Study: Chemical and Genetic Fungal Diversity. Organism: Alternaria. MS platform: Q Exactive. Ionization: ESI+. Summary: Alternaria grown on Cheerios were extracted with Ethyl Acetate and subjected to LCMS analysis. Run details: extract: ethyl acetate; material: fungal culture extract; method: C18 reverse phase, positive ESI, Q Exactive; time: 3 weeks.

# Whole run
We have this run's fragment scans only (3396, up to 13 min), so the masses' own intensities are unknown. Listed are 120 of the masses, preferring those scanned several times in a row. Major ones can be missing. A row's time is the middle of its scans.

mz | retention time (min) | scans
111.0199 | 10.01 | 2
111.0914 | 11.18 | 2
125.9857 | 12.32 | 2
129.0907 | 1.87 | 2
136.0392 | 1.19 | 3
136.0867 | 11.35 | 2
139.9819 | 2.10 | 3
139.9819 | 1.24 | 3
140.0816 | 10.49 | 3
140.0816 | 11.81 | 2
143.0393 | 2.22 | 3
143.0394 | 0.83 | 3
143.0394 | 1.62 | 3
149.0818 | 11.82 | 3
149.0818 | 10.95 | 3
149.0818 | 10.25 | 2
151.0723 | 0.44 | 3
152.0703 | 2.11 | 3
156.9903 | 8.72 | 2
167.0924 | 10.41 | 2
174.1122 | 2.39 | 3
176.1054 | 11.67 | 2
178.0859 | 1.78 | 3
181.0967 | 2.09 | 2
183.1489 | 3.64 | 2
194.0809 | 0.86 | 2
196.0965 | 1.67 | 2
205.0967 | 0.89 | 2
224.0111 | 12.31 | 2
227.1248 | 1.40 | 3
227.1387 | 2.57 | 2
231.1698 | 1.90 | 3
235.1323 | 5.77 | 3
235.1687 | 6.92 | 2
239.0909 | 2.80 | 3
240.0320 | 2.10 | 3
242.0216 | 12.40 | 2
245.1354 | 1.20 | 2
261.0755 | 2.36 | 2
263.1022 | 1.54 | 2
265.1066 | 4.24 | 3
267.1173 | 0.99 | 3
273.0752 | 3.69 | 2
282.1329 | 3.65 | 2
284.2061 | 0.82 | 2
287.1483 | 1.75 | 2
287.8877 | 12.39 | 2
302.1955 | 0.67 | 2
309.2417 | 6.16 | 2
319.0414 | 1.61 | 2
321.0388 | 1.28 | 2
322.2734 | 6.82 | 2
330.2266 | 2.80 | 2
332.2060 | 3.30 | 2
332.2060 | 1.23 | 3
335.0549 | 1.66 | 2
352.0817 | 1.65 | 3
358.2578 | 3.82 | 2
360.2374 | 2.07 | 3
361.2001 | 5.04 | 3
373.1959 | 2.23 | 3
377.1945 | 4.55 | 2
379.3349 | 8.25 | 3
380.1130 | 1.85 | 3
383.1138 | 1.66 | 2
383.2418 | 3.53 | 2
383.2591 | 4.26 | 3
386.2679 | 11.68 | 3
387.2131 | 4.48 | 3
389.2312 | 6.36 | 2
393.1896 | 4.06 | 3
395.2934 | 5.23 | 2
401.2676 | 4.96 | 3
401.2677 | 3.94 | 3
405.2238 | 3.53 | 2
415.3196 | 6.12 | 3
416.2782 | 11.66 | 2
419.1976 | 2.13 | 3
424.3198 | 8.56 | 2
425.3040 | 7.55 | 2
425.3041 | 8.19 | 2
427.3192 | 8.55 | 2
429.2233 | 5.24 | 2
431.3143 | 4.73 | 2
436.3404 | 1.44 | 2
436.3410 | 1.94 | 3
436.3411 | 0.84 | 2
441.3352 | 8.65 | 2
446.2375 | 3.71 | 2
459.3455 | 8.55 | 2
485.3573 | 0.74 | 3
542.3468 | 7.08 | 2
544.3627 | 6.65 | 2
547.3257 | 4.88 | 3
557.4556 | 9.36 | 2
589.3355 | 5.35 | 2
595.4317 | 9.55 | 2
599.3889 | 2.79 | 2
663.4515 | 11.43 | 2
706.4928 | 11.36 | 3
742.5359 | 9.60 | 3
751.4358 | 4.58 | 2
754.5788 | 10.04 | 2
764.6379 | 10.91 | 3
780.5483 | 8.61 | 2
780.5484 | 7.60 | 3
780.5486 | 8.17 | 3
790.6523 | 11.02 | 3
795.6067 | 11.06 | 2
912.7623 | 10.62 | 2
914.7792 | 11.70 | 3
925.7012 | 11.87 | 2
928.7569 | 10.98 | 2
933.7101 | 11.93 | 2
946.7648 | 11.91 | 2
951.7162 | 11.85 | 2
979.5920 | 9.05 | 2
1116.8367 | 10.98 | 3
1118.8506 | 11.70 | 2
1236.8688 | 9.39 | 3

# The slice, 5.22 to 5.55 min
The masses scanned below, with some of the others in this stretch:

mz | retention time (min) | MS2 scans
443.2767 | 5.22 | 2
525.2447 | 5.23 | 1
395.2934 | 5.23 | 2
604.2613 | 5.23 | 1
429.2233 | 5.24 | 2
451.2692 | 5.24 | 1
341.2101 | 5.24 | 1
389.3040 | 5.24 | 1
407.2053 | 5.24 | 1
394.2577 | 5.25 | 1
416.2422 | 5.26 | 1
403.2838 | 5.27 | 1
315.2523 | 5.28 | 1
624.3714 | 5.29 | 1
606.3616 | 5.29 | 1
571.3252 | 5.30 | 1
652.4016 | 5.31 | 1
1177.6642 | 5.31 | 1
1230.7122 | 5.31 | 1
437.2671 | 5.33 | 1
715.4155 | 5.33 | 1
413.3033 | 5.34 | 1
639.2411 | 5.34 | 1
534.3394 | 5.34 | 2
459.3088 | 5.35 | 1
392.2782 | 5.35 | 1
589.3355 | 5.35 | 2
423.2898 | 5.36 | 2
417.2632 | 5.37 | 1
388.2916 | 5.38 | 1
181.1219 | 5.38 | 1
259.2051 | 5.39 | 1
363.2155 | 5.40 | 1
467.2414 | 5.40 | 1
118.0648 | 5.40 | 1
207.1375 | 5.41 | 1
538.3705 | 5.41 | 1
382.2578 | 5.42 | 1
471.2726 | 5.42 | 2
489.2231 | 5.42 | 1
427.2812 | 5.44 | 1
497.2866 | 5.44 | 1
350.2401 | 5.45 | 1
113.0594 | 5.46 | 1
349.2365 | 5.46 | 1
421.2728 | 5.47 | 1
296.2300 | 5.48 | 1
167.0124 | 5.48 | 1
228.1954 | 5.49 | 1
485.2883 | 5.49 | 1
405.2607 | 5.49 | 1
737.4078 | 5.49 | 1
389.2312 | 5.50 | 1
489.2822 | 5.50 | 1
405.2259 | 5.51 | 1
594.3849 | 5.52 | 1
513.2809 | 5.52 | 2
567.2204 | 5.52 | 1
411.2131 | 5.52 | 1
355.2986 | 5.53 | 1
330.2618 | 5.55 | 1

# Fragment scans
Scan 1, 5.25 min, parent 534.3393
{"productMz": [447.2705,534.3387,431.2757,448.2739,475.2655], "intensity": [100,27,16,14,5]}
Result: Formula candidates: C34H48NO2S+, score 0.72. The first would be C34H47NO2S as [M+H]+. Under C34H48NO2S+: peaks explained: 475.2655 C31H39O2S+, 447.2705 C30H39OS+, 431.2757 C30H39S+.

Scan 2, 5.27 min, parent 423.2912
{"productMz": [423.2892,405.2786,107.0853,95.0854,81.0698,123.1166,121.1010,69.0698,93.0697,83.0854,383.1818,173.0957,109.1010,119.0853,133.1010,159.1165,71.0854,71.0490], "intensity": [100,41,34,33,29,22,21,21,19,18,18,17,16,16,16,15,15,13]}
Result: Small ions: 159.1165 C12H15+, 123.1166 C9H15+, 119.0853 C9H11+, 109.1010 C8H13+, 107.0853 C8H11+, 95.0854 C7H11+, 93.0697 C7H9+, 83.0854 C6H11+, 81.0698 C6H9+, 71.0854 C5H11+, 71.0490 C4H7O+, 69.0698 C5H9+.

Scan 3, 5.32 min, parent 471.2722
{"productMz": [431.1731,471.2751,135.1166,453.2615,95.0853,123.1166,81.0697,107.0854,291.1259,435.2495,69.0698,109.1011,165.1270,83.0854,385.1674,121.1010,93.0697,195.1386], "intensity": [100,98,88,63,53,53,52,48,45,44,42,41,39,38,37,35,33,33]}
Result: Best ion formula, uncertain: C28H39O6+.
Assigned peaks:
- m/z 69.0698 C5H9+
- m/z 81.0697 C6H9+
- m/z 83.0854 C6H11+
- m/z 93.0697 C7H9+
- m/z 95.0853 C7H11+
- m/z 107.0854 C8H11+
- m/z 109.1011 C8H13+
- m/z 123.1166 C9H15+
- m/z 135.1166 C10H15+
- m/z 165.1270 C11H17O+
- m/z 453.2615 C28H37O5+ (H2O lost)
- m/z 471.2751 C28H39O6+ (precursor)

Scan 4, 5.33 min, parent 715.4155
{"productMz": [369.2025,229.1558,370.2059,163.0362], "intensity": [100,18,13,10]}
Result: Best ion formula, uncertain: C42H60NaO8+.
Assigned peaks:
- m/z 163.0362 C7H8NaO3+
- m/z 229.1558 C14H22NaO+
- m/z 369.2025 C21H30NaO4+

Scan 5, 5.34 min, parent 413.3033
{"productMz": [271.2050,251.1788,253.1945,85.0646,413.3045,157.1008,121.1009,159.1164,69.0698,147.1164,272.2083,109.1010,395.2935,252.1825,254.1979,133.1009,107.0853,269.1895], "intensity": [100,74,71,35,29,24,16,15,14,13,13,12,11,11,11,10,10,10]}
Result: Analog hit: diosgenin | CC1CCC2(OC1)OC1CC3C4CC=C5CC(O)CCC5(C)C4CCC3(C)C1C2C | [M+H]+ | delta -2.0157 | -H2. 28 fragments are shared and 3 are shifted. Formula C27H40O3, [M+H]+. The formula is firmer than the structure.
Assigned peaks:
- m/z 107.0853 C8H11+
- m/z 109.1010 C8H13+
- m/z 147.1164 C11H15+
- m/z 157.1008 C12H13+
- m/z 159.1164 C12H15+
- m/z 251.1788 C19H23+ (C8H18O3 lost)
- m/z 253.1945 C19H25+ (C8H16O3 lost)
- m/z 269.1895 C19H25O+ (C8H16O2 lost)
- m/z 271.2050 C19H27O+ (C8H14O2 lost)
- m/z 413.3045 C27H41O3+ (precursor)

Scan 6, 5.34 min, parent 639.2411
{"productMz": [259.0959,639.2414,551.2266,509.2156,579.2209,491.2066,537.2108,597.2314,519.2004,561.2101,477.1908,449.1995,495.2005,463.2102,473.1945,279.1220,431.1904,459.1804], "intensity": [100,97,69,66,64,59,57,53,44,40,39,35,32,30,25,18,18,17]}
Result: Level 3: C34H38O12 | [M+H]+ | CC(=O)OC1(C)C(=O)C2=COC3(C=C2C(=C2C(=O)C(C)(OC(C)=O)C(=O)C4=COC5(CCCC(C)O5)CC42)C1=O)CCCC(C)O3 or isomer.
Assigned peaks:
- m/z 259.0959 C15H15O4+
- m/z 431.1904 C20H31O10+
- m/z 463.2102 C28H31O6+ (C6H8O6 lost)
- m/z 473.1945 C29H29O6+ (C5H10O6 lost)
- m/z 477.1908 C28H29O7+ (C6H10O5 lost)
- m/z 491.2066 C29H31O7+ (C5H8O5 lost)
- m/z 495.2005 C28H31O8+ (C6H8O4 lost)
- m/z 509.2156 C29H33O8+ (C5H6O4 lost)
- m/z 519.2004 C30H31O8+ (C4H8O4 lost)
- m/z 537.2108 C30H33O9+ (C4H6O3 lost)
- m/z 551.2266 C31H35O9+ (C3H4O3 lost)
- m/z 561.2101 C32H33O9+ (C2H6O3 lost)
- m/z 579.2209 C32H35O10+ (C2H4O2 lost)
- m/z 597.2314 C32H37O11+ (C2H2O lost)
- m/z 639.2414 C34H39O12+ (precursor)

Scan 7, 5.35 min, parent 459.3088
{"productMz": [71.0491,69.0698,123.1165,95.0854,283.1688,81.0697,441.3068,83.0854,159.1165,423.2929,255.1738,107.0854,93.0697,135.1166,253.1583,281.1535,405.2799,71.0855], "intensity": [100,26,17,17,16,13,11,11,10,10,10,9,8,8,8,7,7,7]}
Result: Composition C28H43O5+; not identified further.
Assigned peaks:
- m/z 69.0698 C5H9+
- m/z 71.0491 C4H7O+
- m/z 71.0855 C5H11+
- m/z 81.0697 C6H9+
- m/z 83.0854 C6H11+
- m/z 93.0697 C7H9+
- m/z 95.0854 C7H11+
- m/z 107.0854 C8H11+
- m/z 123.1165 C9H15+
- m/z 135.1166 C10H15+
- m/z 159.1165 C12H15+
- m/z 253.1583 C18H21O+
- m/z 255.1738 C18H23O+
- m/z 283.1688 C19H23O2+ (C9H20O3 lost)

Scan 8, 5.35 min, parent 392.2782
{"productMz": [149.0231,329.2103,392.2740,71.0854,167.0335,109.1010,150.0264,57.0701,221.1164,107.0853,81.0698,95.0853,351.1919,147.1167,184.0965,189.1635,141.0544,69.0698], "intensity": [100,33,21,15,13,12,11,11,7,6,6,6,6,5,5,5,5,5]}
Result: C23H38NO4+; most likely C23H34O4 as [M+NH4]+. No structure assigned.
Assigned peaks:
- m/z 57.0701 C4H9+
- m/z 69.0698 C5H9+
- m/z 71.0854 C5H11+
- m/z 81.0698 C6H9+
- m/z 95.0853 C7H11+
- m/z 107.0853 C8H11+
- m/z 109.1010 C8H13+
- m/z 141.0544 C7H9O3+
- m/z 147.1167 C11H15+
- m/z 149.0231 C8H5O3+
- m/z 167.0335 C8H7O4+
- m/z 184.0965 C9H14NO3+
- m/z 189.1635 C14H21+
- m/z 221.1164 C13H17O3+ (C10H21NO lost)
- m/z 329.2103 C21H29O3+

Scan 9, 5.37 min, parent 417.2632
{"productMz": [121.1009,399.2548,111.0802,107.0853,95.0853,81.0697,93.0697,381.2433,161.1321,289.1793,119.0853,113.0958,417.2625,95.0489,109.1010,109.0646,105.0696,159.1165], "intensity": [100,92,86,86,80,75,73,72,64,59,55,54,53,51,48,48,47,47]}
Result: Composition C25H37O5+; not identified further.
Assigned peaks:
- m/z 81.0697 C6H9+
- m/z 93.0697 C7H9+
- m/z 95.0489 C6H7O+
- m/z 95.0853 C7H11+
- m/z 105.0696 C8H9+
- m/z 107.0853 C8H11+
- m/z 109.0646 C7H9O+
- m/z 109.1010 C8H13+
- m/z 111.0802 C7H11O+
- m/z 113.0958 C7H13O+
- m/z 119.0853 C9H11+
- m/z 159.1165 C12H15+
- m/z 161.1321 C12H17+
- m/z 289.1793 C18H25O3+ (C7H12O2 lost)
- m/z 417.2625 C25H37O5+ (precursor)

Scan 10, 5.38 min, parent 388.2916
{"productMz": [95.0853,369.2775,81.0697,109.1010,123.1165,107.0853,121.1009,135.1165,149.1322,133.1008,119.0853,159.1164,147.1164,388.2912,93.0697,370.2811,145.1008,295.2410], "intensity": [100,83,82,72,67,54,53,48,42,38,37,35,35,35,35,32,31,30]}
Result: Composition C25H39O3+; not identified further. What was isolated is the M+1 isotope of that ion.

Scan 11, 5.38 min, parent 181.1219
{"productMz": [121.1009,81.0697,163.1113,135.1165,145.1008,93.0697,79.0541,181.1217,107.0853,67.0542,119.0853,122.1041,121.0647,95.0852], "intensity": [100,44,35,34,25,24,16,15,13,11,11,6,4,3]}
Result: C11H17O2+; most likely C11H16O2 as [M+H]+. No structure assigned.
Assigned peaks:
- m/z 67.0542 C5H7+ (C6H10O2 lost)
- m/z 79.0541 C6H7+ (C5H10O2 lost)
- m/z 81.0697 C6H9+ (C5H8O2 lost)
- m/z 93.0697 C7H9+ (C4H8O2 lost)
- m/z 107.0853 C8H11+ (C3H6O2 lost)
- m/z 119.0853 C9H11+ (C2H6O2 lost)
- m/z 121.0647 C8H9O+ (C3H8O lost)
- m/z 135.1165 C10H15+ (CH2O2 lost)
- m/z 145.1008 C11H13+ (2 H2O lost)
- m/z 163.1113 C11H15O+ (H2O lost)
- m/z 181.1217 C11H17O2+ (precursor)

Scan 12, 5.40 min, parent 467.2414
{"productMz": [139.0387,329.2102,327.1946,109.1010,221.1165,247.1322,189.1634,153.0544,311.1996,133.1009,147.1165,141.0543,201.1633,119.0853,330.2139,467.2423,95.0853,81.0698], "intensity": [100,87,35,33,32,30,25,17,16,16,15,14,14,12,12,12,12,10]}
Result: Best ion formula, uncertain: C28H35O6+.
Assigned peaks:
- m/z 81.0698 C6H9+
- m/z 95.0853 C7H11+
- m/z 109.1010 C8H13+
- m/z 119.0853 C9H11+
- m/z 139.0387 C7H7O3+
- m/z 141.0543 C7H9O3+
- m/z 147.1165 C11H15+
- m/z 153.0544 C8H9O3+
- m/z 189.1634 C14H21+
- m/z 201.1633 C15H21+
- m/z 221.1165 C13H17O3+
- m/z 247.1322 C15H19O3+
- m/z 311.1996 C21H27O2+ (C7H8O4 lost)
- m/z 327.1946 C21H27O3+ (C7H8O3 lost)
- m/z 329.2102 C21H29O3+ (C7H6O3 lost)
- m/z 467.2423 C28H35O6+ (precursor)

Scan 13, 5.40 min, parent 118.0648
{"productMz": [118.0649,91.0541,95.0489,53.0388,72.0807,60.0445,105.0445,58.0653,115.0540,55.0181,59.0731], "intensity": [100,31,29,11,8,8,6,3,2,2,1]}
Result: Composition C8H8N+; not identified further.

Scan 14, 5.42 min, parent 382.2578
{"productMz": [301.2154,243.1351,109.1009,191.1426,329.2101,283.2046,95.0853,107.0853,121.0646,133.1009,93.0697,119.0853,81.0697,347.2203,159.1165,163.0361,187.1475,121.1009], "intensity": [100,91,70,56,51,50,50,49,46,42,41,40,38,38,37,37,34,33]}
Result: Best ion formula, uncertain: C21H36NO5+.
Candidates for C21H32O5 [M+NH4]+, with the chance of each:
- Tetrahydrocortisone, CC12CCC(O)CC1CCC1C2C(=O)CC2(C)C1CCC2(O)C(=O)CO, p=22%
- not listed, p=78%
Assigned peaks:
- m/z 81.0697 C6H9+
- m/z 93.0697 C7H9+
- m/z 95.0853 C7H11+
- m/z 107.0853 C8H11+
- m/z 109.1009 C8H13+
- m/z 119.0853 C9H11+
- m/z 121.0646 C8H9O+
- m/z 159.1165 C12H15+
- m/z 187.1475 C14H19+ (C7H17NO5 lost)
- m/z 191.1426 C13H19O+ (C8H17NO4 lost)
- m/z 283.2046 C20H27O+
- m/z 301.2154 C20H29O2+
- m/z 329.2101 C21H29O3+ (2 H2O + NH3 lost)
- m/z 347.2203 C21H31O4+ (H2O + NH3 lost)

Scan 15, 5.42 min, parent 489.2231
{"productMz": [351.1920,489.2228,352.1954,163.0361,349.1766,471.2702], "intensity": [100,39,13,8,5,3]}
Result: C28H34NaO6+; most likely C28H34O6 as [M+Na]+. No structure assigned.
Assigned peaks:
- m/z 163.0361 C7H8NaO3+
- m/z 349.1766 C21H26NaO3+ (C7H8O3 lost)
- m/z 351.1920 C21H28NaO3+ (C7H6O3 lost)
- m/z 489.2228 C28H34NaO6+ (precursor)

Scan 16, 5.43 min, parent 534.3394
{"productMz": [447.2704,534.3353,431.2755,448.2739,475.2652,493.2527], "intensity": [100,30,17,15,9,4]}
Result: Formula candidates: C28H49NNaO7+, score 0.10.

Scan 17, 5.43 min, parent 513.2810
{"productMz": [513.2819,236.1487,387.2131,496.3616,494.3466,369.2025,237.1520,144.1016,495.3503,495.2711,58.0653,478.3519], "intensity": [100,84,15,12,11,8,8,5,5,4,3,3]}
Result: Best ion formula, uncertain: C28H42NaO7+. A better scan would help confirm this.

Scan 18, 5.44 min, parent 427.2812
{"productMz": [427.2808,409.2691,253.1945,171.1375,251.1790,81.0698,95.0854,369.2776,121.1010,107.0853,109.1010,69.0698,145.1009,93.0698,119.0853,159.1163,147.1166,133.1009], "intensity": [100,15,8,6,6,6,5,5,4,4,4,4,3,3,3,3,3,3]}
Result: Formula candidates: C25H40NaO4+, score 0.17. Small ions: 171.1375 C10H19O2+, 159.1163 C12H15+, 147.1166 C11H15+, 145.1009 C11H13+, 119.0853 C9H11+, 109.1010 C8H13+, 107.0853 C8H11+, 95.0854 C7H11+, 93.0698 C7H9+, 81.0698 C6H9+, 69.0698 C5H9+.

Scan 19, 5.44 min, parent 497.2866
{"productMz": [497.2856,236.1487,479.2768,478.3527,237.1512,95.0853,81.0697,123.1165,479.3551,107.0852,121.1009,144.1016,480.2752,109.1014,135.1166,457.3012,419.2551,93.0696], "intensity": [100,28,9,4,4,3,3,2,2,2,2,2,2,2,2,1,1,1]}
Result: Losses from the precursor: H2O to 479.2768. Small ions: 144.1016 C7H14NO2+, 135.1166 C10H15+, 123.1165 C9H15+, 109.1014 C8H13+, 107.0852 C8H11+, 95.0853 C7H11+, 81.0697 C6H9+.

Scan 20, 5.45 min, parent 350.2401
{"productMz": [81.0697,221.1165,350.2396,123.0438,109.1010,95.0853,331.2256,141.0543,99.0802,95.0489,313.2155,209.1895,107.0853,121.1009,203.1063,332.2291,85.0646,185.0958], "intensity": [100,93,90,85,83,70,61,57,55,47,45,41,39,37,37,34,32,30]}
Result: Losses from the precursor: H2O to 332.2291. Small ions: 141.0543 C7H9O3+, 123.0438 C7H7O2+, 109.1010 C8H13+, 107.0853 C8H11+, 99.0802 C6H11O+, 95.0853 C7H11+, 95.0489 C6H7O+, 85.0646 C5H9O+, 81.0697 C6H9+.

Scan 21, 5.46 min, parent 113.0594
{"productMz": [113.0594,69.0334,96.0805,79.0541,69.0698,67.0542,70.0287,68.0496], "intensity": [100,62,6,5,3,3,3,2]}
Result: Tentatively (Hydroxyethyl)methacrylate, C=C(C)C(=O)OCCO (C6H10O3, [M+H-H2O]+).
Candidates for C6H10O3 [M+H-H2O]+, with the chance of each:
- (Hydroxyethyl)methacrylate, C=C(C)C(=O)OCCO, p=67%
- not listed, p=33%
Assigned peaks:
- m/z 67.0542 C5H7+ (CH2O2 lost)
- m/z 69.0334 C4H5O+ (C2H4O lost)
- m/z 69.0698 C5H9+ (CO2 lost)
- m/z 113.0594 C6H9O2+ (precursor)

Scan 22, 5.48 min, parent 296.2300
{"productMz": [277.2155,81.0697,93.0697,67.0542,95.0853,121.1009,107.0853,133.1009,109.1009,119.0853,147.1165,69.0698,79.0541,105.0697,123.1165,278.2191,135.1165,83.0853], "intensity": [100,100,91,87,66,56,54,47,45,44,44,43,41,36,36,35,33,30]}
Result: Tentatively the lipid FA 18:3;O (C18H30O3, [M+H]+). What was isolated is the M+1 isotope of that ion.

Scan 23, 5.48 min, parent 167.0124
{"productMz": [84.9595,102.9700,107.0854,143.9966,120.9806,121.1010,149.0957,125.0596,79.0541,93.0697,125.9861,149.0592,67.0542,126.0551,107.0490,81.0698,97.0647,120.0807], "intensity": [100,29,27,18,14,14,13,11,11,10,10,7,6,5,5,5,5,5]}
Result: Reads as calcium adduct ion (CaC5H7N2O2+).

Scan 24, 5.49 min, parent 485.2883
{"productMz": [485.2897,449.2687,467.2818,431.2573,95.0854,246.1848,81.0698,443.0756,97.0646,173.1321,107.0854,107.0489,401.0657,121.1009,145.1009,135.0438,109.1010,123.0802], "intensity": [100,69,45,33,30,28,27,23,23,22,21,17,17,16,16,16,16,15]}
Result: Best ion formula, uncertain: C29H41O6+.
Assigned peaks:
- m/z 81.0698 C6H9+
- m/z 95.0854 C7H11+
- m/z 97.0646 C6H9O+
- m/z 107.0489 C7H7O+
- m/z 107.0854 C8H11+
- m/z 109.1010 C8H13+
- m/z 123.0802 C8H11O+
- m/z 135.0438 C8H7O2+
- m/z 145.1009 C11H13+
- m/z 173.1321 C13H17+
- m/z 431.2573 C29H35O3+ (3 H2O lost)
- m/z 449.2687 C29H37O4+ (2 H2O lost)
- m/z 485.2897 C29H41O6+ (precursor)

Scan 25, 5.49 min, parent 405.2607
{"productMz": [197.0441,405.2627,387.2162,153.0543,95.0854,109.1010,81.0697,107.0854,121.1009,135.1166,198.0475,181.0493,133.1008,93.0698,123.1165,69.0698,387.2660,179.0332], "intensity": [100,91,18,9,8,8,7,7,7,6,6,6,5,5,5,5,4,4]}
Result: Best ion formula, uncertain: C24H37O5+. A better scan would help confirm this.
Assigned peaks:
- m/z 69.0698 C5H9+
- m/z 81.0697 C6H9+
- m/z 93.0698 C7H9+
- m/z 95.0854 C7H11+
- m/z 107.0854 C8H11+
- m/z 109.1010 C8H13+
- m/z 123.1165 C9H15+
- m/z 135.1166 C10H15+
- m/z 153.0543 C8H9O3+
- m/z 179.0332 C9H7O4+
- m/z 181.0493 C9H9O4+
- m/z 197.0441 C9H9O5+
- m/z 405.2627 C24H37O5+ (precursor)

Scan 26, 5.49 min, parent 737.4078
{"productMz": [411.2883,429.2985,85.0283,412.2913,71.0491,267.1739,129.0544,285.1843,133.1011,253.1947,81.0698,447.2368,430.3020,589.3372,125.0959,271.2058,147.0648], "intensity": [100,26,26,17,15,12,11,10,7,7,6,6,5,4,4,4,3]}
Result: Best ion formula, uncertain: C39H61O13+. A better scan would help confirm this.
Assigned peaks:
- m/z 71.0491 C4H7O+
- m/z 81.0698 C6H9+
- m/z 85.0283 C4H5O2+
- m/z 129.0544 C6H9O3+
- m/z 253.1947 C19H25+
- m/z 267.1739 C19H23O+
- m/z 285.1843 C19H25O2+
- m/z 411.2883 C27H39O3+
- m/z 429.2985 C27H41O4+
- m/z 447.2368 C25H35O7+

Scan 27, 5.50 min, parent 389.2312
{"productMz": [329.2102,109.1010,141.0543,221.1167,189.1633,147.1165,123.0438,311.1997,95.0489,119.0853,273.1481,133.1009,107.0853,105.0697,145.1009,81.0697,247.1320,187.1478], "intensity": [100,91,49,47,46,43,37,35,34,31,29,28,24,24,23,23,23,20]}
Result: C23H33O5+; most likely C23H32O5 as [M+H]+. No structure assigned.
Candidates for C23H32O5 [M+H]+, with the chance of each:
- Tricycloalternarene b, CC(=O)OCC(C)=CCCC(C)C1=CCC2(C)OC3=C(CC12)C(=O)C(O)CC3, p=11%
- CC(=O)OC(C)(C)C=CCC(C)C1=CCC2(C)OC3=C(CC12)C(=O)C(O)CC3 (in silico), p=4%
- CC(=O)OCC(C)=CCCC(C)C1=CCC2(C)OC3=C(CC12)C(=O)CCC3O (in silico), p=4%
- not listed, p=81%
Assigned peaks:
- m/z 81.0697 C6H9+
- m/z 95.0489 C6H7O+
- m/z 105.0697 C8H9+
- m/z 107.0853 C8H11+
- m/z 109.1010 C8H13+
- m/z 119.0853 C9H11+
- m/z 123.0438 C7H7O2+
- m/z 141.0543 C7H9O3+
- m/z 145.1009 C11H13+
- m/z 147.1165 C11H15+
- m/z 187.1478 C14H19+
- m/z 189.1633 C14H21+
- m/z 221.1167 C13H17O3+ (C10H16O2 lost)
- m/z 247.1320 C15H19O3+ (C8H14O2 lost)
- m/z 273.1481 C17H21O3+ (C6H12O2 lost)
- m/z 311.1997 C21H27O2+ (C2H6O3 lost)
- m/z 329.2102 C21H29O3+ (C2H4O2 lost)

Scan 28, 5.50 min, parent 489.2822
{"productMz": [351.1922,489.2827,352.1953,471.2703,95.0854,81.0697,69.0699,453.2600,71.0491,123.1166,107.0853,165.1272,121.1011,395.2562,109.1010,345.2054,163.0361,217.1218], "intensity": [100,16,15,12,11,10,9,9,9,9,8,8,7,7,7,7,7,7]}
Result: Best ion formula, uncertain: C28H41O7+. This ion alone may not settle the call. Some main peaks are unassigned, so the spectrum may be mixed.

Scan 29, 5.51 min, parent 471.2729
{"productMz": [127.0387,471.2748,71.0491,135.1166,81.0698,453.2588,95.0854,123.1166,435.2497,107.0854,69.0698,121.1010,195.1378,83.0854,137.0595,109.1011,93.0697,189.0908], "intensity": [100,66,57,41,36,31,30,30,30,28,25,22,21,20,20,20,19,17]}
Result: Composition C28H39O6+; not identified further. A better scan would help confirm this.
Assigned peaks:
- m/z 69.0698 C5H9+
- m/z 71.0491 C4H7O+
- m/z 81.0698 C6H9+
- m/z 83.0854 C6H11+
- m/z 93.0697 C7H9+
- m/z 95.0854 C7H11+
- m/z 107.0854 C8H11+
- m/z 109.1011 C8H13+
- m/z 123.1166 C9H15+
- m/z 127.0387 C6H7O3+
- m/z 135.1166 C10H15+
- m/z 137.0595 C8H9O2+
- m/z 189.0908 C12H13O2+
- m/z 195.1378 C12H19O2+
- m/z 471.2748 C28H39O6+ (precursor)

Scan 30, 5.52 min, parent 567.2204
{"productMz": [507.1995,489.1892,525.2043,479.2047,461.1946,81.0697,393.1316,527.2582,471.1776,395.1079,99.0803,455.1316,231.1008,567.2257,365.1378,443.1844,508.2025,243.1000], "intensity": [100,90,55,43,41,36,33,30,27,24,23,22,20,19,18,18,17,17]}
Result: Composition C31H35O10+; not identified further.
Assigned peaks:
- m/z 81.0697 C6H9+
- m/z 99.0803 C6H11O+
- m/z 231.1008 C14H15O3+
- m/z 365.1378 C22H21O5+
- m/z 393.1316 C23H21O6+ (C8H14O4 lost)
- m/z 443.1844 C28H27O5+ (C3H8O5 lost)
- m/z 455.1316 C24H23O9+ (C7H12O lost)
- m/z 461.1946 C28H29O6+ (C3H6O4 lost)
- m/z 471.1776 C29H27O6+
- m/z 479.2047 C28H31O7+ (C3H4O3 lost)
- m/z 489.1892 C29H29O7+ (C2H6O3 lost)
- m/z 507.1995 C29H31O8+ (C2H4O2 lost)
- m/z 567.2257 C31H35O10+ (precursor)

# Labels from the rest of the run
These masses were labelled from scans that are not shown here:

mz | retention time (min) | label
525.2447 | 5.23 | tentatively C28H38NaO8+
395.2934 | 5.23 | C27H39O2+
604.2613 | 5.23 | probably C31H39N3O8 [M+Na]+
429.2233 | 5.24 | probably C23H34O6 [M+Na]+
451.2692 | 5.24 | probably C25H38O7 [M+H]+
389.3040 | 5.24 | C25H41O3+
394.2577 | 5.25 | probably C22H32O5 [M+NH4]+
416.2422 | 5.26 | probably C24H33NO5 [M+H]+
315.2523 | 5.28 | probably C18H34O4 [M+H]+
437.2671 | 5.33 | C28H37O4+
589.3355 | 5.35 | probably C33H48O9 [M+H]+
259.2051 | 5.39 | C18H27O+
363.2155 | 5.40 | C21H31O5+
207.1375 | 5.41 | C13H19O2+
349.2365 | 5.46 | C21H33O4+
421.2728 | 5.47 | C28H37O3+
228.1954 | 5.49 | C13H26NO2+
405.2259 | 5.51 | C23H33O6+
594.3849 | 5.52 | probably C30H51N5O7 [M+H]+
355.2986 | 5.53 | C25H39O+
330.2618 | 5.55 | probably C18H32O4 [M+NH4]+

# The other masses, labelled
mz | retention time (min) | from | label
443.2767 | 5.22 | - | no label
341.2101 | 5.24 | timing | probably [M+H-2H2O]+ of the molecule that gives 394.2577 (C22H32O5)
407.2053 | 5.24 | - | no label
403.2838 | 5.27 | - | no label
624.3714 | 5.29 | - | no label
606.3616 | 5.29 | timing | probably [M+NH4]+ of the molecule that gives 589.3355 (C33H48O9)
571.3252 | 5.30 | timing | probably [M+H-H2O]+ of the molecule that gives 589.3355 (C33H48O9)
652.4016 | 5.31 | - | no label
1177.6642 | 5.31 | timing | probably [2M+H]+ of the molecule that gives 589.3355 (C33H48O9)
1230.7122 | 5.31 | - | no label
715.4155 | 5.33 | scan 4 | tentatively C42H60NaO8+
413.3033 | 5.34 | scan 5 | probably C27H40O3 [M+H]+
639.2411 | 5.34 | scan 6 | tentatively CC(=O)OC1(C)C(=O)C2=COC3(C=C2C(=C2C(=O)C(C)(OC(C)=O)C(=O)C4=COC5(CCCC(C)O5)CC42)C1=O)CCCC(C)O3 or an isomer, C34H38O12 [M+H]+
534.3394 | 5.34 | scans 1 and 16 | no label
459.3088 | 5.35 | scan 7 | C28H43O5+
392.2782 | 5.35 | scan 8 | probably C23H34O4 [M+NH4]+
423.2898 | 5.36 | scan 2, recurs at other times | no label (perhaps background, or a peak's tail)
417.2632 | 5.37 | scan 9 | C25H37O5+
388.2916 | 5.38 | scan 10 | perhaps an isotope peak of C25H39O3+
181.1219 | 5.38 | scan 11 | probably C11H16O2 [M+H]+
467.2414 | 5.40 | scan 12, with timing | probably [M+H]+ of the molecule that gives 489.2231 (C28H34O6)
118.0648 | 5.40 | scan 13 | probably C8H8N+
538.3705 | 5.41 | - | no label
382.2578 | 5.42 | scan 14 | tentatively C21H36NO5+
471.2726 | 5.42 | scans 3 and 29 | tentatively C28H39O6+
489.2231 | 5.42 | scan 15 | probably C28H34O6 [M+Na]+
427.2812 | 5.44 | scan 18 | no label
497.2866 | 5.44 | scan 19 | no label
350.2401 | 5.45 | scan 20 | no label
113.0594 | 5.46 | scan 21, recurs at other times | tentatively (Hydroxyethyl)methacrylate, C6H10O3 [M+H-H2O]+, usually a lab contaminant (perhaps background, or a peak's tail)
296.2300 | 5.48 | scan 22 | perhaps an isotope peak of C18H31O3+
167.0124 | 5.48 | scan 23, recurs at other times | probably a calcium adduct ion (perhaps background, or a peak's tail)
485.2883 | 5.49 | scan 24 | tentatively C29H41O6+
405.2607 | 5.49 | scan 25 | tentatively C24H37O5+
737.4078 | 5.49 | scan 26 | tentatively C39H61O13+
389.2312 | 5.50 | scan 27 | probably C23H32O5 [M+H]+
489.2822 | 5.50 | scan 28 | tentatively C28H41O7+ (the spectrum may be mixed)
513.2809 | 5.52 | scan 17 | tentatively C28H42NaO7+
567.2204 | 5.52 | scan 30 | C31H35O10+
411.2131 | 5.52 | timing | probably [M+Na]+ of the molecule that gives 389.2312 (C23H32O5)

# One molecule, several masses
- At 5.25 min, 2 masses probably come from one molecule, C22H32O5: 394.2577 [M+NH4]+ and 341.2101 [M+H-2H2O]+.
- At 5.35 min, 4 masses probably come from one molecule, C33H48O9: 589.3355 [M+H]+, 606.3616 [M+NH4]+, 571.3252 [M+H-H2O]+ and 1177.6642 [2M+H]+.
- At 5.42 min, 2 masses probably come from one molecule, C28H34O6: 489.2231 [M+Na]+ and 467.2414 [M+H]+.
- At 5.50 min, 2 masses probably come from one molecule, C23H32O5: 389.2312 [M+H]+ and 411.2131 [M+Na]+.